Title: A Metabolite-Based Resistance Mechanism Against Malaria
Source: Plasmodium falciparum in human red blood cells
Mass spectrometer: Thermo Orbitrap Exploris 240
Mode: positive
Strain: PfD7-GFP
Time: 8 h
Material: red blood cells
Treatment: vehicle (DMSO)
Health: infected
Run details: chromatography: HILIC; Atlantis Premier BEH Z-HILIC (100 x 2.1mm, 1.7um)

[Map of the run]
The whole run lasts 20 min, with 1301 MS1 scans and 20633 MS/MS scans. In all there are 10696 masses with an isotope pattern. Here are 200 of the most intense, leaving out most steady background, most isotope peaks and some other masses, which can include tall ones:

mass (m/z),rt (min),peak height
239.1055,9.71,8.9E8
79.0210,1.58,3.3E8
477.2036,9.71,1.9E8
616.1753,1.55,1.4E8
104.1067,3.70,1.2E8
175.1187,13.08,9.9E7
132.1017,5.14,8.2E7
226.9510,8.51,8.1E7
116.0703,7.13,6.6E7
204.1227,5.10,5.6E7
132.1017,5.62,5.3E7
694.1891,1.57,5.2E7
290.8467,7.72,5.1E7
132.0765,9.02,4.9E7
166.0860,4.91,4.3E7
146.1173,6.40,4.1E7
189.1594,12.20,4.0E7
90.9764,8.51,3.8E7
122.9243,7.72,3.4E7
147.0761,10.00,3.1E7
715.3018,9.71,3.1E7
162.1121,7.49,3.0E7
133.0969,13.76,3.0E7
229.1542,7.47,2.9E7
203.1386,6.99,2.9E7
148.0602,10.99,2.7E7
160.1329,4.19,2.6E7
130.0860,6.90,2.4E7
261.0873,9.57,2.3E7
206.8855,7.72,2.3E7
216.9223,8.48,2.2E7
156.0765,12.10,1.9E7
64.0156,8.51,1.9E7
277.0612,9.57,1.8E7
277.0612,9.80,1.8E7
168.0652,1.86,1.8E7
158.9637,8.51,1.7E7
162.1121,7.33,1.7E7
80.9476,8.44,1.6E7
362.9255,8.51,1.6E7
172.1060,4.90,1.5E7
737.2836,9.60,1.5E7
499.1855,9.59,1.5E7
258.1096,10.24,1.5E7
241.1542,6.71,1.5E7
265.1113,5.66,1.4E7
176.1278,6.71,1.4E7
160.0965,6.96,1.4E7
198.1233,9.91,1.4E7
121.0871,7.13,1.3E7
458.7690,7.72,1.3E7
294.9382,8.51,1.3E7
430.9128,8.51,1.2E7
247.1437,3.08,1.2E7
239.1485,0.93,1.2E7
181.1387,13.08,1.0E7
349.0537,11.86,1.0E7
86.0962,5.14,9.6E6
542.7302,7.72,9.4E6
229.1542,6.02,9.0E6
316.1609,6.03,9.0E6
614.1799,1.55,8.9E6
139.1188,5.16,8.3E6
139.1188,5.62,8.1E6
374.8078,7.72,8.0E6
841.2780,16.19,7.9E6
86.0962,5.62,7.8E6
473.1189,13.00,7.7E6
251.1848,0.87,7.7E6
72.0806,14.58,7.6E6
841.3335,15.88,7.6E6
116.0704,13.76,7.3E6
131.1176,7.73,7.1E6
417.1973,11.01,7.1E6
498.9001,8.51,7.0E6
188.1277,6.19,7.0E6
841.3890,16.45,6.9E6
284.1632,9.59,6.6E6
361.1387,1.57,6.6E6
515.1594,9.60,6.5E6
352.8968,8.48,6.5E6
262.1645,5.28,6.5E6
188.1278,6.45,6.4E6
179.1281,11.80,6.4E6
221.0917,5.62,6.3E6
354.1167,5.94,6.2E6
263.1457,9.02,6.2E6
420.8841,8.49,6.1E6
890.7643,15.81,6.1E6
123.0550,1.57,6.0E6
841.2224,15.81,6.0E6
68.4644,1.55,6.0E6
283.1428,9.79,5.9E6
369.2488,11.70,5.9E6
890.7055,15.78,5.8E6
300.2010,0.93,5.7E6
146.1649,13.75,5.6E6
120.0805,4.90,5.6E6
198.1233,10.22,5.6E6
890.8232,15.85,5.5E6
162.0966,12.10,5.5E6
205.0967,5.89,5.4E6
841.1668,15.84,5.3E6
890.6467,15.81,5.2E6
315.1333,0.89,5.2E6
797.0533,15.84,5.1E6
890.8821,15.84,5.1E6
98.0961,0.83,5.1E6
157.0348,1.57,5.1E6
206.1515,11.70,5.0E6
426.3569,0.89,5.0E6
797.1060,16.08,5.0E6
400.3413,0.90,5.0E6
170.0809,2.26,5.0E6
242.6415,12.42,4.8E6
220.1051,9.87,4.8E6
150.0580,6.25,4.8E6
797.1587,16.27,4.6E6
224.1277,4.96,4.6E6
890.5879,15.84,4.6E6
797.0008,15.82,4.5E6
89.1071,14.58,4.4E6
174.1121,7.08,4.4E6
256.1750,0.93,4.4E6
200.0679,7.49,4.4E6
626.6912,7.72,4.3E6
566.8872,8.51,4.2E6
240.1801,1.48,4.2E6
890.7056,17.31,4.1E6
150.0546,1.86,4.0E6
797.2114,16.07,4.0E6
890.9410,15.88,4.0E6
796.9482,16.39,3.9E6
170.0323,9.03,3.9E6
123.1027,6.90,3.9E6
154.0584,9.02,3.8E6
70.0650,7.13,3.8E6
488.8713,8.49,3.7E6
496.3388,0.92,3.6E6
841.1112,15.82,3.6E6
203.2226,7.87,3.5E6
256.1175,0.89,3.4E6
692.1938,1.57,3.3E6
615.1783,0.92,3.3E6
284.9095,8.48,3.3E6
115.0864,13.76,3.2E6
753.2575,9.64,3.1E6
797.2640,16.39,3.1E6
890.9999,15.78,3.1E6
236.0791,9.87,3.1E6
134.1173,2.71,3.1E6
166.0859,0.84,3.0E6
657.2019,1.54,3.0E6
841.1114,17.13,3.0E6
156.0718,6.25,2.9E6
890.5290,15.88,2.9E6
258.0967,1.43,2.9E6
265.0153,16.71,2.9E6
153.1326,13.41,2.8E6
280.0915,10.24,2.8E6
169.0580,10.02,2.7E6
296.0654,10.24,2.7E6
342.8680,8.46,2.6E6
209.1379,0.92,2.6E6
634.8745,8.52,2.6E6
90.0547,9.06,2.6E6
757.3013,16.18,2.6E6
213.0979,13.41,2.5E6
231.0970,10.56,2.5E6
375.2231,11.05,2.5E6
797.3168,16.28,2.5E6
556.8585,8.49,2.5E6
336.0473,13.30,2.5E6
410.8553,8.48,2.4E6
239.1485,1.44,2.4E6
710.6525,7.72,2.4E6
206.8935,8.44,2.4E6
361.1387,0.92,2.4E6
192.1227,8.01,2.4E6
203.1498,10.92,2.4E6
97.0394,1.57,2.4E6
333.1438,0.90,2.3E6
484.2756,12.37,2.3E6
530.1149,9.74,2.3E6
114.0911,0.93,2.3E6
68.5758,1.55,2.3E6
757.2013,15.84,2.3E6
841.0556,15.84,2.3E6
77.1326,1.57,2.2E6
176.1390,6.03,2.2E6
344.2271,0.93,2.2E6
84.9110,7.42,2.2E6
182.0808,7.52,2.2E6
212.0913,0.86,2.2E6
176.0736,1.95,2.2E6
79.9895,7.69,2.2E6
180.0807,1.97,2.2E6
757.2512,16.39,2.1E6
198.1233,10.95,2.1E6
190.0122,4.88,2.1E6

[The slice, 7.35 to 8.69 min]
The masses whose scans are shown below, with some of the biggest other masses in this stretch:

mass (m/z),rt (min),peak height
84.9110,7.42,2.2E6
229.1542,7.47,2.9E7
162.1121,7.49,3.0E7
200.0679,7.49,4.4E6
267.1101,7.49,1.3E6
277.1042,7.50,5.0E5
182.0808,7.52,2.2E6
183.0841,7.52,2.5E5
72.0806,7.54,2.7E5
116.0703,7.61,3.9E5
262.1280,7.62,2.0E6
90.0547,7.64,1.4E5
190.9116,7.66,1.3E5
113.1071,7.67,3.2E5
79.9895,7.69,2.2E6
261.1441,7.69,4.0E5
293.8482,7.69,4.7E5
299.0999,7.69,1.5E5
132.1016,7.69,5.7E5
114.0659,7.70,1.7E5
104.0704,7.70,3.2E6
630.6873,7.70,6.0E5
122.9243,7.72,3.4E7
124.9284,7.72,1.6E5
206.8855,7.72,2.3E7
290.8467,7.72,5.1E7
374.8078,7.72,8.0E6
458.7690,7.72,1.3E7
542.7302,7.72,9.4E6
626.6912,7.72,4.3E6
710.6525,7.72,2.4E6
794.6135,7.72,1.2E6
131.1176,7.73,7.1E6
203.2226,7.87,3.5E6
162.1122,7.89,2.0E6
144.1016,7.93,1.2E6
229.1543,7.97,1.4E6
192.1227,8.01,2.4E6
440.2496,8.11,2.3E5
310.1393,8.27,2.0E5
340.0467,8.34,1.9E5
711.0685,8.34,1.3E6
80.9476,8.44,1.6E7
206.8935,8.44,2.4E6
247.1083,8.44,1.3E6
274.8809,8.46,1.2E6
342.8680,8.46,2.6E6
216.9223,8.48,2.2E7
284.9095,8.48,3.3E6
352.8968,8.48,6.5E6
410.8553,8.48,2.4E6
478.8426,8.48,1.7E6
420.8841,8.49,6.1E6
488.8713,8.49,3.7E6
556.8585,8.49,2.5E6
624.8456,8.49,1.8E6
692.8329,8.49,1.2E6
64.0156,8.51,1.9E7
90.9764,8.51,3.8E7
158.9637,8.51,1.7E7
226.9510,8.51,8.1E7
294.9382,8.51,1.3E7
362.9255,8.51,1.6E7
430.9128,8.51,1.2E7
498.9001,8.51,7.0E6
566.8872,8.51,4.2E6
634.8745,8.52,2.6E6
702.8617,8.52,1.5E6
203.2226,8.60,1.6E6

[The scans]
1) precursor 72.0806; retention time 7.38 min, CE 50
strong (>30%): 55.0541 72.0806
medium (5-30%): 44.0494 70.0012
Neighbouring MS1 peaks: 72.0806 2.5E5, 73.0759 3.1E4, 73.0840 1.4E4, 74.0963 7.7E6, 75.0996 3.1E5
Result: C4H10N+; most likely C4H9N as [M+H]+. No structure assigned. Estimated probability 0.83.
Peak formulas, by exact mass: 44.0494: C2H6N+; 55.0541: C4H7+; 72.0806: C4H10N+ precursor
Ranked candidates for C4H9N [M+H]+: 18% Pyrrolidine, C1CCNC1; 82% none of these

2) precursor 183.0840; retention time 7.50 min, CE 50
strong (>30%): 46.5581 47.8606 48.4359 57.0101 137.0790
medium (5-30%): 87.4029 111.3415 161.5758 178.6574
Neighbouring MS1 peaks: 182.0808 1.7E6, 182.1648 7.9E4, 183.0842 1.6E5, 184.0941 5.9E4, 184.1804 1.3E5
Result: Composition C9H12NO3+; not identified further. The selected precursor is its M+1 isotope peak.

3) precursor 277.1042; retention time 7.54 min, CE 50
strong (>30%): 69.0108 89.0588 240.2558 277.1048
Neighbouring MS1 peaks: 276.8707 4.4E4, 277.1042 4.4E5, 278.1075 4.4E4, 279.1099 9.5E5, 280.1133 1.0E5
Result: Composition C10H22KO6+; not identified further. Another ion of the same compound would help confirm this. Estimated probability 0.94.
Peak formulas, by exact mass: 69.0108: C2H6K+; 89.0588: C4H9O2+; 277.1048: C10H22KO6+ precursor

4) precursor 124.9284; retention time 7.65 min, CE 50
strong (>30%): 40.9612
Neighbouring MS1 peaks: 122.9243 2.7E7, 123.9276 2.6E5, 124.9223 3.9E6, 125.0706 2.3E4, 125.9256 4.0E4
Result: Reads as inorganic or metal-containing ion. Estimated probability 0.65. The spectrum may be mixed.

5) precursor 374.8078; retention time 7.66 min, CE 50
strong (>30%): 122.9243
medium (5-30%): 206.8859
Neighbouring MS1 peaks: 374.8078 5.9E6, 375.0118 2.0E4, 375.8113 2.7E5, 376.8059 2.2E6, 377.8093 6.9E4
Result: Reads as inorganic or metal-containing ion. Estimated probability 0.65.

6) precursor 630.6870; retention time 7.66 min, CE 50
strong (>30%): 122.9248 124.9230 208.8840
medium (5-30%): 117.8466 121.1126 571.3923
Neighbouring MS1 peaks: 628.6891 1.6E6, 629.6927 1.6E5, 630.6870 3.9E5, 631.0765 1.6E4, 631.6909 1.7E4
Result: Reads as inorganic or metal-containing ion. Estimated probability 0.80.

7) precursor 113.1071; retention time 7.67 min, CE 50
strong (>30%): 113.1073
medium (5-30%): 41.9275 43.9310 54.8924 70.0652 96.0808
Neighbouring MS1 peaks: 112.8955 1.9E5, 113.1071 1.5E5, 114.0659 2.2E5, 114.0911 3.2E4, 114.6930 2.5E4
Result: C6H13N2+; most likely C6H12N2 as [M+H]+. No structure assigned. Estimated probability 0.82. The spectrum may be mixed.
Peak formulas, by exact mass: 70.0652: C4H8N+; 96.0808: C6H10N+; 113.1073: C6H13N2+ precursor

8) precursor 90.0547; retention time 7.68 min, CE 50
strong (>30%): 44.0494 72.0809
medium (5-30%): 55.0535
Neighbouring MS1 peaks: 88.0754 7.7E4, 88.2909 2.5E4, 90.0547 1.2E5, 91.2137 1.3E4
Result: C3H8NO2+; most likely C3H7NO2 as [M+H]+. No structure assigned. Estimated probability 0.83.
Peak formulas, by exact mass: 44.0494: C2H6N+

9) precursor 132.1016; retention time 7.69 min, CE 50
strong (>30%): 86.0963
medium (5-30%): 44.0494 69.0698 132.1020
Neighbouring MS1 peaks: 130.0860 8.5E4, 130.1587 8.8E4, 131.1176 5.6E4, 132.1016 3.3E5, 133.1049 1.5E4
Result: Likely Leucine, CC(C)CC(N)C(=O)O or a close isomer (C6H13NO2, [M+H]+). Estimated probability 0.82.
Peak formulas, by exact mass: 44.0494: C2H6N+; 69.0698: C5H9+; 86.0963: C5H12N+; 132.1020: C6H14NO2+ precursor

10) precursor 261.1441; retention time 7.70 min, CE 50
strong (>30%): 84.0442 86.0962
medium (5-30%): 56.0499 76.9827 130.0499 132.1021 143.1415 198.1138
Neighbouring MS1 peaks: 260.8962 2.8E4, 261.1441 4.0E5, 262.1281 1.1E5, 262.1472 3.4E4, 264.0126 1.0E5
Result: Neutral formula C11H20N2O5 ([M+H]+); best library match gamma-Glutamylleucine, SMILES CC(C)CC(NC(=O)CCC(N)C(=O)O)C(=O)O. Stereochemistry is not determined.
Peak formulas, by exact mass: 84.0442: C4H6NO+; 86.0962: C5H12N+; 130.0499: C5H8NO3+; 132.1021: C6H14NO2+

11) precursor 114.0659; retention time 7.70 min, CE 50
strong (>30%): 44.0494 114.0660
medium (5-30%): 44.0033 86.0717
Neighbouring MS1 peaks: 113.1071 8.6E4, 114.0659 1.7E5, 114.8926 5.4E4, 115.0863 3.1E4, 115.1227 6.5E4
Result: C4H8N3O+; most likely C4H7N3O as [M+H]+. No structure assigned. Estimated probability 0.86.
Peak formulas, by exact mass: 44.0494: C2H6N+; 86.0717: C3H8N3+; 114.0660: C4H8N3O+ precursor
Ranked candidates for C4H7N3O [M+H]+: 37% Creatinine, CN1CC(=O)NC1=N; 63% none of these

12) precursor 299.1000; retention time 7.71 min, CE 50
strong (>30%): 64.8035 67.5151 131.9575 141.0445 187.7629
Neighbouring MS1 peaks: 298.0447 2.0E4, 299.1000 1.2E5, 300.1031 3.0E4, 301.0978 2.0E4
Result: Appears at about the same time as scan 10, and the two masses fit one molecule, C11H20N2O5, as [M+H]+ there and [M+K]+ here. The ion is then C11H20KN2O5+.

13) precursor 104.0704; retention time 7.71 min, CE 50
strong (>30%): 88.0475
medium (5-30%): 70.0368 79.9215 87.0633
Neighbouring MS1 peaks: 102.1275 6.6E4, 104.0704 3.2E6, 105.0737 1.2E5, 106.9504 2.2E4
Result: Ion formula probably C4H10NO2+. Some main peaks are unassigned, so the spectrum may be mixed.

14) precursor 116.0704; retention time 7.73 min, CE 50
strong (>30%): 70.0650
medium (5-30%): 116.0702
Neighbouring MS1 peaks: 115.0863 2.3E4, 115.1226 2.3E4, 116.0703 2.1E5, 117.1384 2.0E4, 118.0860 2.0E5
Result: C5H10NO2+; most likely C5H9NO2 as [M+H]+. No structure assigned. Estimated probability 0.84.
Peak formulas, by exact mass: 70.0650: C4H8N+; 116.0702: C5H10NO2+ precursor
Ranked candidates for C5H9NO2 [M+H]+: 37% Proline, O=C(O)C1CCCN1; 4% Allylglycine, C=CCC(N)C(=O)O; 59% none of these

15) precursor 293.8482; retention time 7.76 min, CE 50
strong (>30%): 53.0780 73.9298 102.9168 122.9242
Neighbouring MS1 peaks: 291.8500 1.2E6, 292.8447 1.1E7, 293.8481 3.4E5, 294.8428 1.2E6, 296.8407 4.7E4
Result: Reads as inorganic or metal-containing ion. Estimated probability 0.65.

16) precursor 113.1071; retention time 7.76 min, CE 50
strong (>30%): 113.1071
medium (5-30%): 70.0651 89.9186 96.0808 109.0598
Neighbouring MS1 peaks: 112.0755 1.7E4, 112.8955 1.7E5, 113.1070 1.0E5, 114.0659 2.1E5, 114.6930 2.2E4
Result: C6H13N2+; most likely C6H12N2 as [M+H]+. No structure assigned. Estimated probability 0.87. The spectrum may be mixed.
Peak formulas, by exact mass: 70.0651: C4H8N+; 96.0808: C6H10N+; 113.1071: C6H13N2+ precursor

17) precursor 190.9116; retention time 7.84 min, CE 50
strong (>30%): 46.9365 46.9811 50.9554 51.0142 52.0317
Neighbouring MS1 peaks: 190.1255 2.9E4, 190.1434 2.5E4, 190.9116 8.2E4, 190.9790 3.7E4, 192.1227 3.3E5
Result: Reads as inorganic or metal-containing ion. Estimated probability 0.65.

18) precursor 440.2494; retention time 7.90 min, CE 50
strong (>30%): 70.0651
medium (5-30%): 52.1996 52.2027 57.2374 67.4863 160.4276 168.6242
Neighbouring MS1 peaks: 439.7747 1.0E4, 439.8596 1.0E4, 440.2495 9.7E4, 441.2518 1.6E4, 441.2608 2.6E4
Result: Composition C20H34N5O6+; not identified further. This scan alone may not settle the call. Some main peaks are unassigned, so the spectrum may be mixed.

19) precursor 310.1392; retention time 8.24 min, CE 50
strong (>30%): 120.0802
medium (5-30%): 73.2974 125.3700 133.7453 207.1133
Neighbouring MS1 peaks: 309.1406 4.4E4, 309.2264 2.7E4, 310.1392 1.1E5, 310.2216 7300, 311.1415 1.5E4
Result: Ion formula probably C14H20N3O5+. Estimated probability 0.87.
Peak formulas, by exact mass: 120.0802: C8H10N+; 207.1133: C11H15N2O2+
Ranked candidates for C14H19N3O5 [M+H]+: 13% Ser-Phe-Gly, NC(CO)C(=O)NC(Cc1ccccc1)C(=O)NCC(=O)O; 87% none of these

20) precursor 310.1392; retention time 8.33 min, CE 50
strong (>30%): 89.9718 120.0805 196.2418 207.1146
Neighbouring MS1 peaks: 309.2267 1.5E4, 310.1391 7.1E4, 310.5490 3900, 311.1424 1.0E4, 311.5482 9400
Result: C14H20N3O5+; most likely C14H19N3O5 as [M+H]+. No structure assigned.

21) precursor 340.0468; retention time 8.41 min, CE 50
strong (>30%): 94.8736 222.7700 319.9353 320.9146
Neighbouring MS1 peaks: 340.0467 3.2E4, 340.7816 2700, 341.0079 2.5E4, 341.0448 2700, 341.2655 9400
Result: Reads as inorganic or metal-containing ion. Estimated probability 0.65.

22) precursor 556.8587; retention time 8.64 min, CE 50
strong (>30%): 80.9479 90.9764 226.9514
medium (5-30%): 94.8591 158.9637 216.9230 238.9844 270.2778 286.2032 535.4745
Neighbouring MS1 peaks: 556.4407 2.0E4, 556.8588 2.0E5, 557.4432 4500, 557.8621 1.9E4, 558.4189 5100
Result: Reads as inorganic or metal-containing ion. Estimated probability 0.80.

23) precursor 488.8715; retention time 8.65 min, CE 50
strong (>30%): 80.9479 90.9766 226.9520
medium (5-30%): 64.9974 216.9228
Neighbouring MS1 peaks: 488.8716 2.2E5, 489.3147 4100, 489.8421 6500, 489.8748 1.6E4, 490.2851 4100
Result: Reads as inorganic or metal-containing ion. Estimated probability 0.80.

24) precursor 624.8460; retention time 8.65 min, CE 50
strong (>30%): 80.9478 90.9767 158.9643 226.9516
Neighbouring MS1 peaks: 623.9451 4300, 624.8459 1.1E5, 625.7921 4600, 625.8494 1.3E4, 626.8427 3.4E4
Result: Reads as inorganic or metal-containing ion. Estimated probability 0.80.

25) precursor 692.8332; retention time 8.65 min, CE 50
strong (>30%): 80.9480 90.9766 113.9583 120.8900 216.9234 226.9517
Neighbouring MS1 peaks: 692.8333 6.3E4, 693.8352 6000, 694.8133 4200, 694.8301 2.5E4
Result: Reads as inorganic or metal-containing ion. Estimated probability 0.80.

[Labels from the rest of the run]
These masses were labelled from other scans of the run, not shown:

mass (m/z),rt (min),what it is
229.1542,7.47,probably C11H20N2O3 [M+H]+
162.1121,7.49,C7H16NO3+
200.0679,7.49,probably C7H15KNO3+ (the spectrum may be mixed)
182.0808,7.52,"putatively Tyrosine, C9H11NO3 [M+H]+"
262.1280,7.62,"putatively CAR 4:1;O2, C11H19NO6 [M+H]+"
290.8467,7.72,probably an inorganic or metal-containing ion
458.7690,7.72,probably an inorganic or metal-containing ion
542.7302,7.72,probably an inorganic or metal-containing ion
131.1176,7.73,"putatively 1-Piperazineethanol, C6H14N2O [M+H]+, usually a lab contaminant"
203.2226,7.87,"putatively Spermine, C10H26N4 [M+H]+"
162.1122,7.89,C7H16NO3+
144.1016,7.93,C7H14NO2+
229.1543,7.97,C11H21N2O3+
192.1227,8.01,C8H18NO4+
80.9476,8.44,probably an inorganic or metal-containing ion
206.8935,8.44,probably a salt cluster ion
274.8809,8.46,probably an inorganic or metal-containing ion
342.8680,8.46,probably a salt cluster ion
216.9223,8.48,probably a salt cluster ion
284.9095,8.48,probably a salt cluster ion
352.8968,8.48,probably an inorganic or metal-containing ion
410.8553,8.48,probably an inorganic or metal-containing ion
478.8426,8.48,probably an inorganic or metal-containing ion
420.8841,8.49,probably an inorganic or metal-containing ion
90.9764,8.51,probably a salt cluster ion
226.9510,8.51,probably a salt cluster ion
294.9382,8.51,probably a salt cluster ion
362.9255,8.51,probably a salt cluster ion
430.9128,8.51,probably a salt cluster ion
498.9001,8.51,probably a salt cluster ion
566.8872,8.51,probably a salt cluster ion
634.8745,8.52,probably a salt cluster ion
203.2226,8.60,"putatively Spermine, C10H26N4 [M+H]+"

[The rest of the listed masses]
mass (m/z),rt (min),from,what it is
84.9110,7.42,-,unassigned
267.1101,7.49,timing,probably [M+K]+ of the molecule that gives 229.1542 (C11H20N2O3)
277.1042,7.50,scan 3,probably C10H22KO6+
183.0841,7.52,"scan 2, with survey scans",probably an isotope peak of 182.0808
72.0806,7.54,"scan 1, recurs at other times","probably C4H9N [M+H]+ (perhaps background, or a peak's tail)"
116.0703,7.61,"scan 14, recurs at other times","probably C5H9NO2 [M+H]+ (perhaps background, or a peak's tail)"
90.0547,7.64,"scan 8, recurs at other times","probably C3H7NO2 [M+H]+ (perhaps background, or a peak's tail)"
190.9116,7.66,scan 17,probably an inorganic or metal-containing ion
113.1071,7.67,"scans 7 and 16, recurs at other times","probably C6H12N2 [M+H]+ (the spectrum may be mixed) (perhaps background, or a peak's tail)"
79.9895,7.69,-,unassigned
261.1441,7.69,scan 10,"putatively gamma-Glutamylleucine or an isomer, C11H20N2O5 [M+H]+"
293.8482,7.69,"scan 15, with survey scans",probably an isotope peak of 290.8467
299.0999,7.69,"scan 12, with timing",probably [M+K]+ of the molecule that gives 261.1441 (putatively gamma-Glutamylleucine or an isomer)
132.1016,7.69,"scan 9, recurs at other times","likely Leucine or an isomer, C6H13NO2 [M+H]+ (perhaps background, or a peak's tail)"
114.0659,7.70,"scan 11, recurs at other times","probably C4H7N3O [M+H]+ (perhaps background, or a peak's tail)"
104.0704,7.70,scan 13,tentatively C4H10NO2+ (the spectrum may be mixed)
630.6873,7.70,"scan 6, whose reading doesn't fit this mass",unassigned
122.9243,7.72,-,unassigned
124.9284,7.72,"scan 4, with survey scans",probably an isotope peak of 122.9243
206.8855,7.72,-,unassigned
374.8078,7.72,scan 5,probably an inorganic or metal-containing ion
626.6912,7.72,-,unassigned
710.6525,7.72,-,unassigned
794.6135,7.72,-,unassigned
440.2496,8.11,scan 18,probably C20H34N5O6+ (the spectrum may be mixed)
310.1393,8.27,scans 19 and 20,probably C14H19N3O5 [M+H]+
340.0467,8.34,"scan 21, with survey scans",probably an isotope peak of 338.0497
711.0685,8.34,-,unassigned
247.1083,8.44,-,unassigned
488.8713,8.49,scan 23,probably an inorganic or metal-containing ion
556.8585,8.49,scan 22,probably an inorganic or metal-containing ion
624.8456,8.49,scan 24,probably an inorganic or metal-containing ion
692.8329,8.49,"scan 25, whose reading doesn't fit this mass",unassigned
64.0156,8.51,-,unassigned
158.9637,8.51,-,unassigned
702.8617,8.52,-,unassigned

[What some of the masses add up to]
- At 7.47 min, 2 masses probably come from one molecule, C11H20N2O3: 229.1542 [M+H]+ and 267.1101 [M+K]+.
- At 7.69 min, 2 masses probably come from one molecule, putatively gamma-Glutamylleucine or an isomer (C11H20N2O5): 261.1441 [M+H]+ and 299.0999 [M+K]+.